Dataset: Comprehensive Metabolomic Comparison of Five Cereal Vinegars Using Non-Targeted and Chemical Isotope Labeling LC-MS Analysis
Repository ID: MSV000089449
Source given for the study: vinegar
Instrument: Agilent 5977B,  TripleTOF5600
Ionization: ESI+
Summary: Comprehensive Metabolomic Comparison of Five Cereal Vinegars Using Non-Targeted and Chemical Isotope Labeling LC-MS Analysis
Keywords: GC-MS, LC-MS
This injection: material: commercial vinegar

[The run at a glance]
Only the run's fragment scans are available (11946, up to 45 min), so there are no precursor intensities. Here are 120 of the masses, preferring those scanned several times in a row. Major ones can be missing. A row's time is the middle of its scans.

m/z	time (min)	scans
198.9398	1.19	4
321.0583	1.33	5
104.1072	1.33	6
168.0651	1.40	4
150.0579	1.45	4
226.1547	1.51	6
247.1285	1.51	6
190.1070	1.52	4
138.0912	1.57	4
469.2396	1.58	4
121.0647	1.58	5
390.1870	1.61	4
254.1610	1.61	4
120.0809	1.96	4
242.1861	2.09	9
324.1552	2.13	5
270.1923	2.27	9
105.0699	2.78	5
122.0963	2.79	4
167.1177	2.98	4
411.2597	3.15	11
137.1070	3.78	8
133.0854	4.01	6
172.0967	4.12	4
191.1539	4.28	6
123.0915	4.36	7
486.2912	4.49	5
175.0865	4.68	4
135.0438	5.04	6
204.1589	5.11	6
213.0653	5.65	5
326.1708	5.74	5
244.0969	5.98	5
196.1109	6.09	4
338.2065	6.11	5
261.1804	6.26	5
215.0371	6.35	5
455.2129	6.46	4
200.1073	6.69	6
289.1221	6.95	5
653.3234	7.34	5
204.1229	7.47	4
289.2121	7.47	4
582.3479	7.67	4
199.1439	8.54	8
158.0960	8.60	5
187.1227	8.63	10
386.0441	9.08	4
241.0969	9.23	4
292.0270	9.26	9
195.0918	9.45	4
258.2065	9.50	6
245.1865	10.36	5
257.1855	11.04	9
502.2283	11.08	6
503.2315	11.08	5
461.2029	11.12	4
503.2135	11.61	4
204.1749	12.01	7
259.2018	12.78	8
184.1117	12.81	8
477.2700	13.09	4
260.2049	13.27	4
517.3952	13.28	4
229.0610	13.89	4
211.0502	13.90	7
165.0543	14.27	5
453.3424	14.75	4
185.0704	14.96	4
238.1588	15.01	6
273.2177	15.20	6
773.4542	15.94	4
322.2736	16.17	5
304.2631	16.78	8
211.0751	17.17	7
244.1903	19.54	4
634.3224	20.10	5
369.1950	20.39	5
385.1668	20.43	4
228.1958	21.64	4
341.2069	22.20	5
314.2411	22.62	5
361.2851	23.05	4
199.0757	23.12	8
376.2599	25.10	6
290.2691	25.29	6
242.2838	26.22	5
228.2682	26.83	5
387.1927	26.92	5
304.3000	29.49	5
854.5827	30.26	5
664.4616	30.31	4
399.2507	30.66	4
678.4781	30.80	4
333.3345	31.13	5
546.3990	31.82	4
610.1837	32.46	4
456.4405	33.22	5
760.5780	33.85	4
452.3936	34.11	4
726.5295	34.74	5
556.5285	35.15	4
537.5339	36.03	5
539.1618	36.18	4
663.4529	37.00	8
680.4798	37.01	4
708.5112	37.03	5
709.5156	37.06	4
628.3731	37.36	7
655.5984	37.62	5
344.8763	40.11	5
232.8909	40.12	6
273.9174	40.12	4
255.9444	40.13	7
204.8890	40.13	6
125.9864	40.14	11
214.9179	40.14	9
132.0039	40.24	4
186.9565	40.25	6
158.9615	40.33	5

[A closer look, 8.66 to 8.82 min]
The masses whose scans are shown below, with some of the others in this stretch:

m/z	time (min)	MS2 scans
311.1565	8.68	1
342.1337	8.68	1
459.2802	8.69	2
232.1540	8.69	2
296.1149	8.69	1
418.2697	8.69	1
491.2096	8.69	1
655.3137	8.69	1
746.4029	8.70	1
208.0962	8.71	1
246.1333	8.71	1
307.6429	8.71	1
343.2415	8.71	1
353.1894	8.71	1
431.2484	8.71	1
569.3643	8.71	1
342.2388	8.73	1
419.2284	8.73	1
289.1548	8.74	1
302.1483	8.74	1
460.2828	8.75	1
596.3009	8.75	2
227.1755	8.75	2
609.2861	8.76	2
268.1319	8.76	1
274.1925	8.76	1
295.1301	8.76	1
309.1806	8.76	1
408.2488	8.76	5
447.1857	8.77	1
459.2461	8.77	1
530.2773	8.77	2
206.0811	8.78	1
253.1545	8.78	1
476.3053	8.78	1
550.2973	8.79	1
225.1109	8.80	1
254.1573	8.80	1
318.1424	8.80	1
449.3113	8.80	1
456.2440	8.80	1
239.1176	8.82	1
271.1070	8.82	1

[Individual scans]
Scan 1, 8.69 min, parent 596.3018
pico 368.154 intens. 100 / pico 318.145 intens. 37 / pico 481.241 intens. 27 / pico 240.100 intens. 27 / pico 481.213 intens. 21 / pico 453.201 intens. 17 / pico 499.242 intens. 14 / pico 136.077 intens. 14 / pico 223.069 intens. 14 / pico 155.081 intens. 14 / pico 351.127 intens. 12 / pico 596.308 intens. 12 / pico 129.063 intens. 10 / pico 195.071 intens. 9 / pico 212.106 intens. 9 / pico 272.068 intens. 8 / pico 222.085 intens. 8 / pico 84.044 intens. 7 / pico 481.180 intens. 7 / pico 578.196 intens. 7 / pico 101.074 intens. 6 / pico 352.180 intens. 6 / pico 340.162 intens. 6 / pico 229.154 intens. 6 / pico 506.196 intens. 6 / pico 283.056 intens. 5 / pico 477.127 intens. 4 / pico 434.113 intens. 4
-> Small ions: 136.077 C8H10NO+, 84.044 C4H6NO+. Formula: undetermined. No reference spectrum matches.

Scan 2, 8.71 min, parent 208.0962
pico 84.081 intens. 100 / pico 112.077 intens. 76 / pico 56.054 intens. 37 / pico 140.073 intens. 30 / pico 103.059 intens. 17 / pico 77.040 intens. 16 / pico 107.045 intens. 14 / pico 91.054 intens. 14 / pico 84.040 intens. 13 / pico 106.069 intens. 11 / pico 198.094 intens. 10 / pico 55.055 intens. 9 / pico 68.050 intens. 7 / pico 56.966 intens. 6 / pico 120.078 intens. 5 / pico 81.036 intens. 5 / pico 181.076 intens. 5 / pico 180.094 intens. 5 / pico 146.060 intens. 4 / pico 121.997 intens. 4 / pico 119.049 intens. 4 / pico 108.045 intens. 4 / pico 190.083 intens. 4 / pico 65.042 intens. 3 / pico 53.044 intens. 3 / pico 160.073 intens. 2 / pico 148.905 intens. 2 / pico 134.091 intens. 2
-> Tentatively 1-[2-(furan-2-yl)-2-oxoethyl]piperidin-2-one, O=C(CN1CCCCC1=O)c1ccco1 (C11H13NO3, [M+H]+). The call may need more than this one scan.
Ranked candidates for C11H13NO3 [M+H]+: 1-[2-(furan-2-yl)-2-oxoethyl]piperidin-2-one, O=C(CN1CCCCC1=O)c1ccco1: 0.51 | something else: 0.49
Peak assignments: 55.055 C4H7+ (C7H7NO3 lost) | 68.050 C4H6N+ (C7H8O3 lost) | 84.081 C5H10N+ (C6H4O3 lost) | 91.054 C7H7+ (C4H7NO3 lost) | 112.077 C6H10NO+ (C5H4O2 lost) | 146.060 C9H8NO+ (C2H6O2 lost)

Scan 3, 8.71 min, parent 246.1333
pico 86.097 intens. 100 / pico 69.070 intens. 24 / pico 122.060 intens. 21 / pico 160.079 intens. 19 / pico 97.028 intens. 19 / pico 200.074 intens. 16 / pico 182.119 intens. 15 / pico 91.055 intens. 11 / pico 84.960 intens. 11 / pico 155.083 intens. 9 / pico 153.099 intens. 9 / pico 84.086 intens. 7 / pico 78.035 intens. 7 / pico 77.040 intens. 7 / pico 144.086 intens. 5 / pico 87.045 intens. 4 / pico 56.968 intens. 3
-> Precursor loses CH2O2 + H2O to 182.119. Formula candidates: C11H20NO5+ 0.64. Top candidate: [M+H]+ of C11H19NO5. Under C11H20NO5+: fragments: 182.119 C10H16NO2+, 122.060 C7H8NO+, 97.028 C5H5O2+, 91.055 C7H7+, 86.097 C5H12N+, 69.070 C5H9+. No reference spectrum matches.

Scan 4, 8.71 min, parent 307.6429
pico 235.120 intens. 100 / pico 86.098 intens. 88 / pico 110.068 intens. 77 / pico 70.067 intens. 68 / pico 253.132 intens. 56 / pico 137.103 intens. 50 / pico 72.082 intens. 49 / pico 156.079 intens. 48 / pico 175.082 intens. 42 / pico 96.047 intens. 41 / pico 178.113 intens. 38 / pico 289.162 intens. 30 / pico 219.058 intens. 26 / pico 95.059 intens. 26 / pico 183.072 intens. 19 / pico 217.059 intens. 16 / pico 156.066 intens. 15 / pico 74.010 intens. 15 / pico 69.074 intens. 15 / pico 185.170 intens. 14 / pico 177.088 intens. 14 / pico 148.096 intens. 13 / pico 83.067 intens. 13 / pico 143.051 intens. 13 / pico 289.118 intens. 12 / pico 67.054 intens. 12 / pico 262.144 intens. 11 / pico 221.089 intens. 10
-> Small ions: 86.098 C5H12N+, 72.082 C4H10N+. Formula: undetermined. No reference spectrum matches.

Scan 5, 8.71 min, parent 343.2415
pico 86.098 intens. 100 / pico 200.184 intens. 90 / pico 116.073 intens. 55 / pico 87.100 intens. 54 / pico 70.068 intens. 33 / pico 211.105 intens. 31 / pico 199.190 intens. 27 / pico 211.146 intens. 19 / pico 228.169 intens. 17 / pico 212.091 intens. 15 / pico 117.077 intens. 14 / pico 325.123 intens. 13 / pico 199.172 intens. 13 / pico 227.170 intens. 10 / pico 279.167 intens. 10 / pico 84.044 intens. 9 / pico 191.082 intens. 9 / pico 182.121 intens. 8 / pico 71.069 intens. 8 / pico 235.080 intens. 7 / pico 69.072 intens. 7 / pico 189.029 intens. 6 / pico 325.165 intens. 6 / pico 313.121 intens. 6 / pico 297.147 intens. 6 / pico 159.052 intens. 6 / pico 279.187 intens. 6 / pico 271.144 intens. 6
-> Best ion formula, uncertain: C17H32N3O4+. The selected precursor is its M+1 isotope peak.

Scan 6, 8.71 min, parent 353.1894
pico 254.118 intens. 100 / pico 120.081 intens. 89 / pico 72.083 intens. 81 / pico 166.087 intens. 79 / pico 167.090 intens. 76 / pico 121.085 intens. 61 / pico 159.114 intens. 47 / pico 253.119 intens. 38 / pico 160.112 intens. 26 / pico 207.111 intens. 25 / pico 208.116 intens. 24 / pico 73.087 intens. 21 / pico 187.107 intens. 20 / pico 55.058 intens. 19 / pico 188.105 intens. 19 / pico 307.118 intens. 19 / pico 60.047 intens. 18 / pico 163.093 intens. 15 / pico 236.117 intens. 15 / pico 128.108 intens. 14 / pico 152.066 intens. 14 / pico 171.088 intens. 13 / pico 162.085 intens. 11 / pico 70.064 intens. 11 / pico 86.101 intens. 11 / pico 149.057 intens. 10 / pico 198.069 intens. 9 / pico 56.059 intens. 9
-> Small ions: 160.112 C11H14N+, 128.108 C7H14NO+, 120.081 C8H10N+, 70.064 C4H8N+. Formula: undetermined. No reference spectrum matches.

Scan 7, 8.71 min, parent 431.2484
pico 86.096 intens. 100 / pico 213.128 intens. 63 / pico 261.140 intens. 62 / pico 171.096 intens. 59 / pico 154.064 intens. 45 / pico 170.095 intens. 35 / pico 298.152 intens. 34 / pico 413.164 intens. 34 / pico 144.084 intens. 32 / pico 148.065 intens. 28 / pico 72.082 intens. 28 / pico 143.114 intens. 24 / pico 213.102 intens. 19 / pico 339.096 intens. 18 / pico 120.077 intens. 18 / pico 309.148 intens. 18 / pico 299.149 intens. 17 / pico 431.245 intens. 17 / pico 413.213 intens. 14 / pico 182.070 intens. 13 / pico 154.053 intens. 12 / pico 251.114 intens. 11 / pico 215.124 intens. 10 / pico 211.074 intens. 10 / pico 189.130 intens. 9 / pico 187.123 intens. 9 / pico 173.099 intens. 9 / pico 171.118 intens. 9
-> Small ions: 171.118 C13H15+, 86.096 C5H12N+, 72.082 C4H10N+. Formula: undetermined. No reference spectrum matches.

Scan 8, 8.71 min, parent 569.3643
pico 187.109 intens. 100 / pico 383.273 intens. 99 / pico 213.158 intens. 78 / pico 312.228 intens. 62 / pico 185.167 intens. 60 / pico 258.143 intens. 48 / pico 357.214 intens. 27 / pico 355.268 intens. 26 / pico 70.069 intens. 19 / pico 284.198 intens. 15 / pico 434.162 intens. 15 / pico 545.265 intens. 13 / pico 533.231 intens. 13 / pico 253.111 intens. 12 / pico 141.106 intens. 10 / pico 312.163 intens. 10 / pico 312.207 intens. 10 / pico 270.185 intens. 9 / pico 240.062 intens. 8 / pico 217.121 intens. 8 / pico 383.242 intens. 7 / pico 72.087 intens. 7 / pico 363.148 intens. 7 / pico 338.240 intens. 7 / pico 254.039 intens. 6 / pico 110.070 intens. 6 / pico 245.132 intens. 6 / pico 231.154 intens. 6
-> Likely formula C27H48N6O7 ([M+H]+, ion C27H49N6O7+). Likely class: Polypeptides. This scan alone may not settle the call.
Peak assignments: 185.167 C10H21N2O+ | 187.109 C8H15N2O3+ | 217.121 C10H13N6+ | 240.062 C9H10N3O5+ | 245.132 C19H17+ | 258.143 C6H20N5O6+ | 270.185 C18H24NO+ | 284.198 C14H26N3O3+ | 312.207 C19H26N3O+ | 312.228 C16H30N3O3+ | 338.240 C13H32N5O5+ | 355.268 C13H35N6O5+ | 357.214 C16H29N4O5+ | 383.273 C24H35N2O2+

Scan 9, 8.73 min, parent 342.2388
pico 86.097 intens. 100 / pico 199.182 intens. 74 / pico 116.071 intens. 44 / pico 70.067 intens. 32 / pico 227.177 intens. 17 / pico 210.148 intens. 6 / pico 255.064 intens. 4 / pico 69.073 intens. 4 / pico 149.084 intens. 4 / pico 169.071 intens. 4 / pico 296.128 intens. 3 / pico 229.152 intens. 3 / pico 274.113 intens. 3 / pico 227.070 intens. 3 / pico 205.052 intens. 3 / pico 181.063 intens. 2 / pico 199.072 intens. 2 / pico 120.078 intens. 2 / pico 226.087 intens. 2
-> [M+H]+ of C17H31N3O4; a weak lead is Ile-Ile-Pro, CCC(C)C(N)C(=O)NC(C(=O)N1CCCC1C(=O)O)C(C)CC or something close to it. Likely class: Carboxylic acids and derivatives.
Ranked candidates for C17H31N3O4 [M+H]+: Ile-Ile-Pro, CCC(C)C(N)C(=O)NC(C(=O)N1CCCC1C(=O)O)C(C)CC: 0.13 | Ile-Leu-Pro, CCC(C)C(N)C(=O)NC(CC(C)C)C(=O)N1CCCC1C(=O)O: 0.08 | Leu-Ile-Pro, CCC(C)C(NC(=O)C(N)CC(C)C)C(=O)N1CCCC1C(=O)O: 0.05 | Leu-Leu-Pro, CC(C)CC(N)C(=O)NC(CC(C)C)C(=O)N1CCCC1C(=O)O: 0.05 | something else: 0.69
Peak assignments: 86.097 C5H12N+ | 116.071 C5H10NO2+ | 199.182 C11H23N2O+ (C6H9NO3 lost) | 210.148 C12H20NO2+ (C5H12N2O2 lost) | 227.177 C12H23N2O2+ (C5H9NO2 lost)

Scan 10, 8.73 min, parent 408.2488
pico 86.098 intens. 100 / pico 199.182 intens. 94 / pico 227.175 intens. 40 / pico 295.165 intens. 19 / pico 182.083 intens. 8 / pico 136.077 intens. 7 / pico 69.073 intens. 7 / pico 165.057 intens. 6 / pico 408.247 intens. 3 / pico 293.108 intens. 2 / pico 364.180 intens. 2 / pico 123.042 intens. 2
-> The ion is C21H34N3O5+. Likely class: Polypeptides.
Peak assignments: 182.083 C9H12NO3+ | 199.182 C11H23N2O+ | 227.175 C12H23N2O2+ (C9H11NO3 lost) | 295.165 C15H23N2O4+ (C6H11NO lost) | 408.247 C21H34N3O5+ precursor

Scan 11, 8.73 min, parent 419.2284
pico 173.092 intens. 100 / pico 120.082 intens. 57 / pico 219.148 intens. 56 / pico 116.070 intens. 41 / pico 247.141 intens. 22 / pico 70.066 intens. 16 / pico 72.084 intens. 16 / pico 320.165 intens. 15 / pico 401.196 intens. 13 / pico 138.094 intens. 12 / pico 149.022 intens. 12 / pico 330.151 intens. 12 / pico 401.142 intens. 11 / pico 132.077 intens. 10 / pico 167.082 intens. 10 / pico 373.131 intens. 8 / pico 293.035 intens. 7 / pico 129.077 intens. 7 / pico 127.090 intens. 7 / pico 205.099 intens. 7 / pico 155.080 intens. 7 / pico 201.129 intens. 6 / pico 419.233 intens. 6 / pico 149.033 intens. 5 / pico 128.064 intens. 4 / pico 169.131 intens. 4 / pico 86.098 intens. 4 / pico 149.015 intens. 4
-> Likely formula C21H30N4O5 ([M+H]+, ion C21H31N4O5+). Likely class: Polypeptides.
Ranked candidates for C21H30N4O5 [M+H]+: CC(C)C(N)C(=O)NC(Cc1ccccc1)C(=O)NCC(=O)N1CCCC1C(=O)O (in silico): 0.19 | something else: 0.81
Peak assignments: 70.066 C4H8N+ | 86.098 C5H12N+ | 116.070 C5H10NO2+ | 120.082 C8H10N+ | 129.077 C4H9N4O+ | 132.077 C4H10N3O2+ | 167.082 C8H11N2O2+ | 173.092 C7H13N2O3+ | 201.129 C14H17O+ | 247.141 C9H19N4O4+ (C12H12O lost) | 320.165 C19H20N4O+• | 401.196 C21H27N3O5+• | 419.233 C21H31N4O5+ precursor

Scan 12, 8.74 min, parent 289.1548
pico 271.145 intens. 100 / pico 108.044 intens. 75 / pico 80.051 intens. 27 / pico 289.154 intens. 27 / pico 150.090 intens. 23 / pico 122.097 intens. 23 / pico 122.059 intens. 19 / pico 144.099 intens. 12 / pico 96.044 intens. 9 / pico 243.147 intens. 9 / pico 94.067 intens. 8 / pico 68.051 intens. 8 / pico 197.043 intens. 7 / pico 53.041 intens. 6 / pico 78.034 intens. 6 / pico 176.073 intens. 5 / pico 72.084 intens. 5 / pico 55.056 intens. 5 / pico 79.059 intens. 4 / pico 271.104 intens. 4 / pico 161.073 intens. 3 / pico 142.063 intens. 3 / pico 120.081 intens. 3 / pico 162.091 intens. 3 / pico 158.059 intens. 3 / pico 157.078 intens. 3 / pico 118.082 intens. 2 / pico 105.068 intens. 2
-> Precursor loses H2O to 271.145. Small ions: 122.097 C8H12N+, 80.051 C5H6N+, 78.034 C5H4N+. Formula: undetermined. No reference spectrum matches.

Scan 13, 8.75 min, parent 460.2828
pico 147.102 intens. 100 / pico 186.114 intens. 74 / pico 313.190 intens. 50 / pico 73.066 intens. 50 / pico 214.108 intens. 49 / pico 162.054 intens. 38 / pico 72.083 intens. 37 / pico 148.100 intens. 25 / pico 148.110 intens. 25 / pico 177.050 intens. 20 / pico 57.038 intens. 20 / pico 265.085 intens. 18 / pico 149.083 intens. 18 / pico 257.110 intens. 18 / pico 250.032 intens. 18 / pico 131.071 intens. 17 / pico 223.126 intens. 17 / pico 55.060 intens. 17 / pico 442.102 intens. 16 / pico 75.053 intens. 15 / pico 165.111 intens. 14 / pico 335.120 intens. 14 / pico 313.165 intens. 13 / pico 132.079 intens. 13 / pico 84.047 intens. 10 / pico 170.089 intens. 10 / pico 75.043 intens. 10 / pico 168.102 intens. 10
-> Small ions: 131.071 C6H11O3+, 75.043 C3H7O2+. Formula: undetermined. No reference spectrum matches.

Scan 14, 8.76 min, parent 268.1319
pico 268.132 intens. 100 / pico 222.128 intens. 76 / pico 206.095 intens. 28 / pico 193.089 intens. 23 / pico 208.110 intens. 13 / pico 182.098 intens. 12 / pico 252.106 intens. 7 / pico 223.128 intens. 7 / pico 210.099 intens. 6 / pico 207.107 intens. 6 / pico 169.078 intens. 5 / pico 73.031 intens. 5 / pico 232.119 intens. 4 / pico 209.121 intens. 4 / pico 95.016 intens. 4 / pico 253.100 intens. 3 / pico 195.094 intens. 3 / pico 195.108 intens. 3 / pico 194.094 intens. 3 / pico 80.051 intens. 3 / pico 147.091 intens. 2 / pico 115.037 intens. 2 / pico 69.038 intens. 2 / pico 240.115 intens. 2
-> Likely formula C17H17NO2 ([M+H]+, ion C17H18NO2+).
Peak assignments: 182.098 C13H12N+ (C4H6O2 lost) | 193.089 C14H11N+• | 222.128 C16H16N+ (CH2O2 lost) | 268.132 C17H18NO2+ precursor

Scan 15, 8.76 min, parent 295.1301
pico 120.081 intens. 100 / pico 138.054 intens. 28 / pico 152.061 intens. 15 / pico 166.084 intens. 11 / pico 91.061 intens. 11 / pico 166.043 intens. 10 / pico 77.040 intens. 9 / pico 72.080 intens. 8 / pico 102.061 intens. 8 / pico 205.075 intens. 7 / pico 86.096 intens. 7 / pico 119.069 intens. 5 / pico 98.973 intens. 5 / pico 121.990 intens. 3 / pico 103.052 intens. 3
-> Small ions: 120.081 C8H10N+, 86.096 C5H12N+, 77.040 C6H5+. Formula: undetermined. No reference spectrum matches.

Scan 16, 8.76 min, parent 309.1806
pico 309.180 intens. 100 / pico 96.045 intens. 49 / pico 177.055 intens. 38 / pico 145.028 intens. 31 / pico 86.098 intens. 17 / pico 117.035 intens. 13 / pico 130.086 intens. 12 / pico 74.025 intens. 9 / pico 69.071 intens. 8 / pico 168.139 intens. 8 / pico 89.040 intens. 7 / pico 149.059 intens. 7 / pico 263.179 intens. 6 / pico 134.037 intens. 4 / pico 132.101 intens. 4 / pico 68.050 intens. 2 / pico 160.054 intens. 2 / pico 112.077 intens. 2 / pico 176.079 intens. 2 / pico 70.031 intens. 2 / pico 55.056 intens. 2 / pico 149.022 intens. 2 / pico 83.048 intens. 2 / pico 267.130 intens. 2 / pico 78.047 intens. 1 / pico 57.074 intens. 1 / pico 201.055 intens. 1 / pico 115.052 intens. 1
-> Likely formula C16H24N2O4 ([M+H]+, ion C16H25N2O4+).
Peak assignments: 68.050 C4H6N+ | 69.071 C5H9+ | 74.025 C2H4NO2+ | 86.098 C5H12N+ | 89.040 C7H5+ | 96.045 C5H6NO+ | 112.077 C6H10NO+ (C10H15NO3 lost) | 117.035 C8H5O+ (C8H20N2O3 lost) | 130.086 C6H12NO2+ (C10H13NO2 lost) | 132.101 C6H14NO2+ (C10H11NO2 lost) | 145.028 C9H5O2+ | 168.139 C10H18NO+ (C6H7NO3 lost) | 177.055 C10H9O3+ (C6H16N2O lost) | 309.180 C16H25N2O4+ precursor

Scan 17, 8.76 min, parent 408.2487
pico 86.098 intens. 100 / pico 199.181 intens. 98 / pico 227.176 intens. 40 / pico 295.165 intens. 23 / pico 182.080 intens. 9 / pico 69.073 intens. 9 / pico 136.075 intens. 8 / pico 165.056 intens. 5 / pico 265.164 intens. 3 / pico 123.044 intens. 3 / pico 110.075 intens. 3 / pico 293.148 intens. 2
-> [M+H]+ of C21H33N3O5; a weak lead is Ile-Ile-Tyr, CCC(C)C(N)C(=O)NC(C(=O)NC(Cc1ccc(O)cc1)C(=O)O)C(C)CC or something close to it. Likely class: Polypeptides.
Ranked candidates for C21H33N3O5 [M+H]+: Ile-Ile-Tyr, CCC(C)C(N)C(=O)NC(C(=O)NC(Cc1ccc(O)cc1)C(=O)O)C(C)CC: 0.11 | Ile-Leu-Tyr, CCC(C)C(N)C(=O)NC(CC(C)C)C(=O)NC(Cc1ccc(O)cc1)C(=O)O: 0.08 | Leu-Leu-Tyr, CC(C)CC(N)C(=O)NC(CC(C)C)C(=O)NC(Cc1ccc(O)cc1)C(=O)O: 0.06 | Leu-Ile-Tyr, CCC(C)C(NC(=O)C(N)CC(C)C)C(=O)NC(Cc1ccc(O)cc1)C(=O)O: 0.06 | something else: 0.69
Peak assignments: 86.098 C5H12N+ | 136.075 C8H10NO+ | 165.056 C9H9O3+ | 199.181 C11H23N2O+ | 227.176 C12H23N2O2+ (C9H11NO3 lost) | 295.165 C15H23N2O4+ (C6H11NO lost)

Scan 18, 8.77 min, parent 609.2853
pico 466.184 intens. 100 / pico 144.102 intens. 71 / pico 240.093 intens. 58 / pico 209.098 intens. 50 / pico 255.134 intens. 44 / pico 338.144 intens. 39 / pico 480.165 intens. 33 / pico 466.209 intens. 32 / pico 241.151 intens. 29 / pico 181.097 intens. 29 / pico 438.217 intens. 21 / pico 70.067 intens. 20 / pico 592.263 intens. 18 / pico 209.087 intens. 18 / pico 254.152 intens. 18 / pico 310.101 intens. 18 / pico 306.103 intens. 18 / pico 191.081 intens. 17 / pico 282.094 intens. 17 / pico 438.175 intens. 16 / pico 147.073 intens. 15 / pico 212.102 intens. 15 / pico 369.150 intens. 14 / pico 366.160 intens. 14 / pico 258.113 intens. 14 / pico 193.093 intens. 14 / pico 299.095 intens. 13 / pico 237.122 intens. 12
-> Precursor loses NH3 to 592.263. Formula: undetermined. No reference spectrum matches.

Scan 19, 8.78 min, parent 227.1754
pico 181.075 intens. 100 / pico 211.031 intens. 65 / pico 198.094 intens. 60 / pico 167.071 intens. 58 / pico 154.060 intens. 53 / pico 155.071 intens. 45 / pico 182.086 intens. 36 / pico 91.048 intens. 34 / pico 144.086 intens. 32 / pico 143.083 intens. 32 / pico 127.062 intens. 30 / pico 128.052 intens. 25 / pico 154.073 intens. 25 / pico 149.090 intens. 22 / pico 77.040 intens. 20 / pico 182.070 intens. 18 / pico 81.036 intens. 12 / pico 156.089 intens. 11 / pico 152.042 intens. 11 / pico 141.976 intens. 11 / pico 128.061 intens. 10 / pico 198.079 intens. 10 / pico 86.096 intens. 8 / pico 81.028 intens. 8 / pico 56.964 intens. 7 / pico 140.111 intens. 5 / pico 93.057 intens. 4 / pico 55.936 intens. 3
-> Best ion formula, uncertain: C12H23N2O2+. The call may need more than this one scan. Some main peaks are unassigned, so the spectrum may be mixed.

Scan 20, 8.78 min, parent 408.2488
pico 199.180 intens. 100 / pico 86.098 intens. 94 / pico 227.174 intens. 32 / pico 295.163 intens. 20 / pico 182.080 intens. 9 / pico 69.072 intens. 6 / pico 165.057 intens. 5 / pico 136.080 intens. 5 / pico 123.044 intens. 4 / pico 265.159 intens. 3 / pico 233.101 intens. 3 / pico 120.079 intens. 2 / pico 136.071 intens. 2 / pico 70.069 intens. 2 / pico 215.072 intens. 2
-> [M+H]+ of C21H33N3O5; a weak lead is Ile-Ile-Tyr, CCC(C)C(N)C(=O)NC(C(=O)NC(Cc1ccc(O)cc1)C(=O)O)C(C)CC or something close to it. Likely class: Polypeptides.
Ranked candidates for C21H33N3O5 [M+H]+: Ile-Ile-Tyr, CCC(C)C(N)C(=O)NC(C(=O)NC(Cc1ccc(O)cc1)C(=O)O)C(C)CC: 0.11 | Ile-Leu-Tyr, CCC(C)C(N)C(=O)NC(CC(C)C)C(=O)NC(Cc1ccc(O)cc1)C(=O)O: 0.08 | Leu-Leu-Tyr, CC(C)CC(N)C(=O)NC(CC(C)C)C(=O)NC(Cc1ccc(O)cc1)C(=O)O: 0.06 | Leu-Ile-Tyr, CCC(C)C(NC(=O)C(N)CC(C)C)C(=O)NC(Cc1ccc(O)cc1)C(=O)O: 0.06 | something else: 0.69
Peak assignments: 86.098 C5H12N+ | 199.180 C11H23N2O+

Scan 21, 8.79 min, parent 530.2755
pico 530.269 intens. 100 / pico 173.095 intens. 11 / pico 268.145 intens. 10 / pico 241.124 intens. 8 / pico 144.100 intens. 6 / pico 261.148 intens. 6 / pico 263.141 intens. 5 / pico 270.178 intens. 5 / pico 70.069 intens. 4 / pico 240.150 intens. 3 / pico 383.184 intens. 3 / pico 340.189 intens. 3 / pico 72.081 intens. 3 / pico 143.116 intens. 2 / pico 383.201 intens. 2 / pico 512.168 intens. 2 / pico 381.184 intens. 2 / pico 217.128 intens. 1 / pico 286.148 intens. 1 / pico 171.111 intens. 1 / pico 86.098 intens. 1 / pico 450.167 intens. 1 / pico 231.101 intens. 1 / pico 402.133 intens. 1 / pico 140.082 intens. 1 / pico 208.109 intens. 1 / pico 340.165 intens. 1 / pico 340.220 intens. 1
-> Small ions: 140.082 C6H10N3O+, 86.098 C5H12N+, 72.081 C4H10N+. Formula: undetermined. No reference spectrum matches.

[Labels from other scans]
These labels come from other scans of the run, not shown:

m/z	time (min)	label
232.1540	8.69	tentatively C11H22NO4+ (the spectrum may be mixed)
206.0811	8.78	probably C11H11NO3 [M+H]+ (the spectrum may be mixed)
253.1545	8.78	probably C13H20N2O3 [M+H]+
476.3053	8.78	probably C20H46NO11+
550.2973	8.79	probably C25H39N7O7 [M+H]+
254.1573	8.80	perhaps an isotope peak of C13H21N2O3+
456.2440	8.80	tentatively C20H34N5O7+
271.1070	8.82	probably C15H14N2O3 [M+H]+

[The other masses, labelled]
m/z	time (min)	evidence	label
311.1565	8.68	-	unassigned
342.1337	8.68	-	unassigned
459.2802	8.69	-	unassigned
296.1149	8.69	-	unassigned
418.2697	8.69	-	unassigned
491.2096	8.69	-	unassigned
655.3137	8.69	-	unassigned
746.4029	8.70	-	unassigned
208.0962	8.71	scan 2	tentatively 1-[2-(furan-2-yl)-2-oxoethyl]piperidin-2-one, C11H13NO3 [M+H]+
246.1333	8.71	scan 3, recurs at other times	unassigned (perhaps background, or a peak's tail)
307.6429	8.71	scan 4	unassigned
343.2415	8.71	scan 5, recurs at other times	perhaps an isotope peak of C17H32N3O4+ (perhaps background, or a peak's tail)
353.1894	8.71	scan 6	unassigned
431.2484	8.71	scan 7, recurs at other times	unassigned (perhaps background, or a peak's tail)
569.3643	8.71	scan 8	probably C27H48N6O7 [M+H]+
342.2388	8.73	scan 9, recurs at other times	tentatively Ile-Ile-Pro or an isomer, C17H31N3O4 [M+H]+ (perhaps background, or a peak's tail)
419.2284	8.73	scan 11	probably C21H30N4O5 [M+H]+
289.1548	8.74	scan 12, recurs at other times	unassigned (perhaps background, or a peak's tail)
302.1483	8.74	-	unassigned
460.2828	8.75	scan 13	unassigned
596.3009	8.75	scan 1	unassigned
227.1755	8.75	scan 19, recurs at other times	tentatively C12H23N2O2+ (the spectrum may be mixed) (perhaps background, or a peak's tail)
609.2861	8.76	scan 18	unassigned
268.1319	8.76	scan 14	probably C17H17NO2 [M+H]+
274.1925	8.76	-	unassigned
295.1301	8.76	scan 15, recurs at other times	unassigned (perhaps background, or a peak's tail)
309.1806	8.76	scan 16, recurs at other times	probably C16H24N2O4 [M+H]+ (perhaps background, or a peak's tail)
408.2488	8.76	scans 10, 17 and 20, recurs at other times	tentatively Ile-Ile-Tyr or an isomer, C21H33N3O5 [M+H]+ (perhaps background, or a peak's tail)
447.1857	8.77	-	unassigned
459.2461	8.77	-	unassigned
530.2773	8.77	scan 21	unassigned
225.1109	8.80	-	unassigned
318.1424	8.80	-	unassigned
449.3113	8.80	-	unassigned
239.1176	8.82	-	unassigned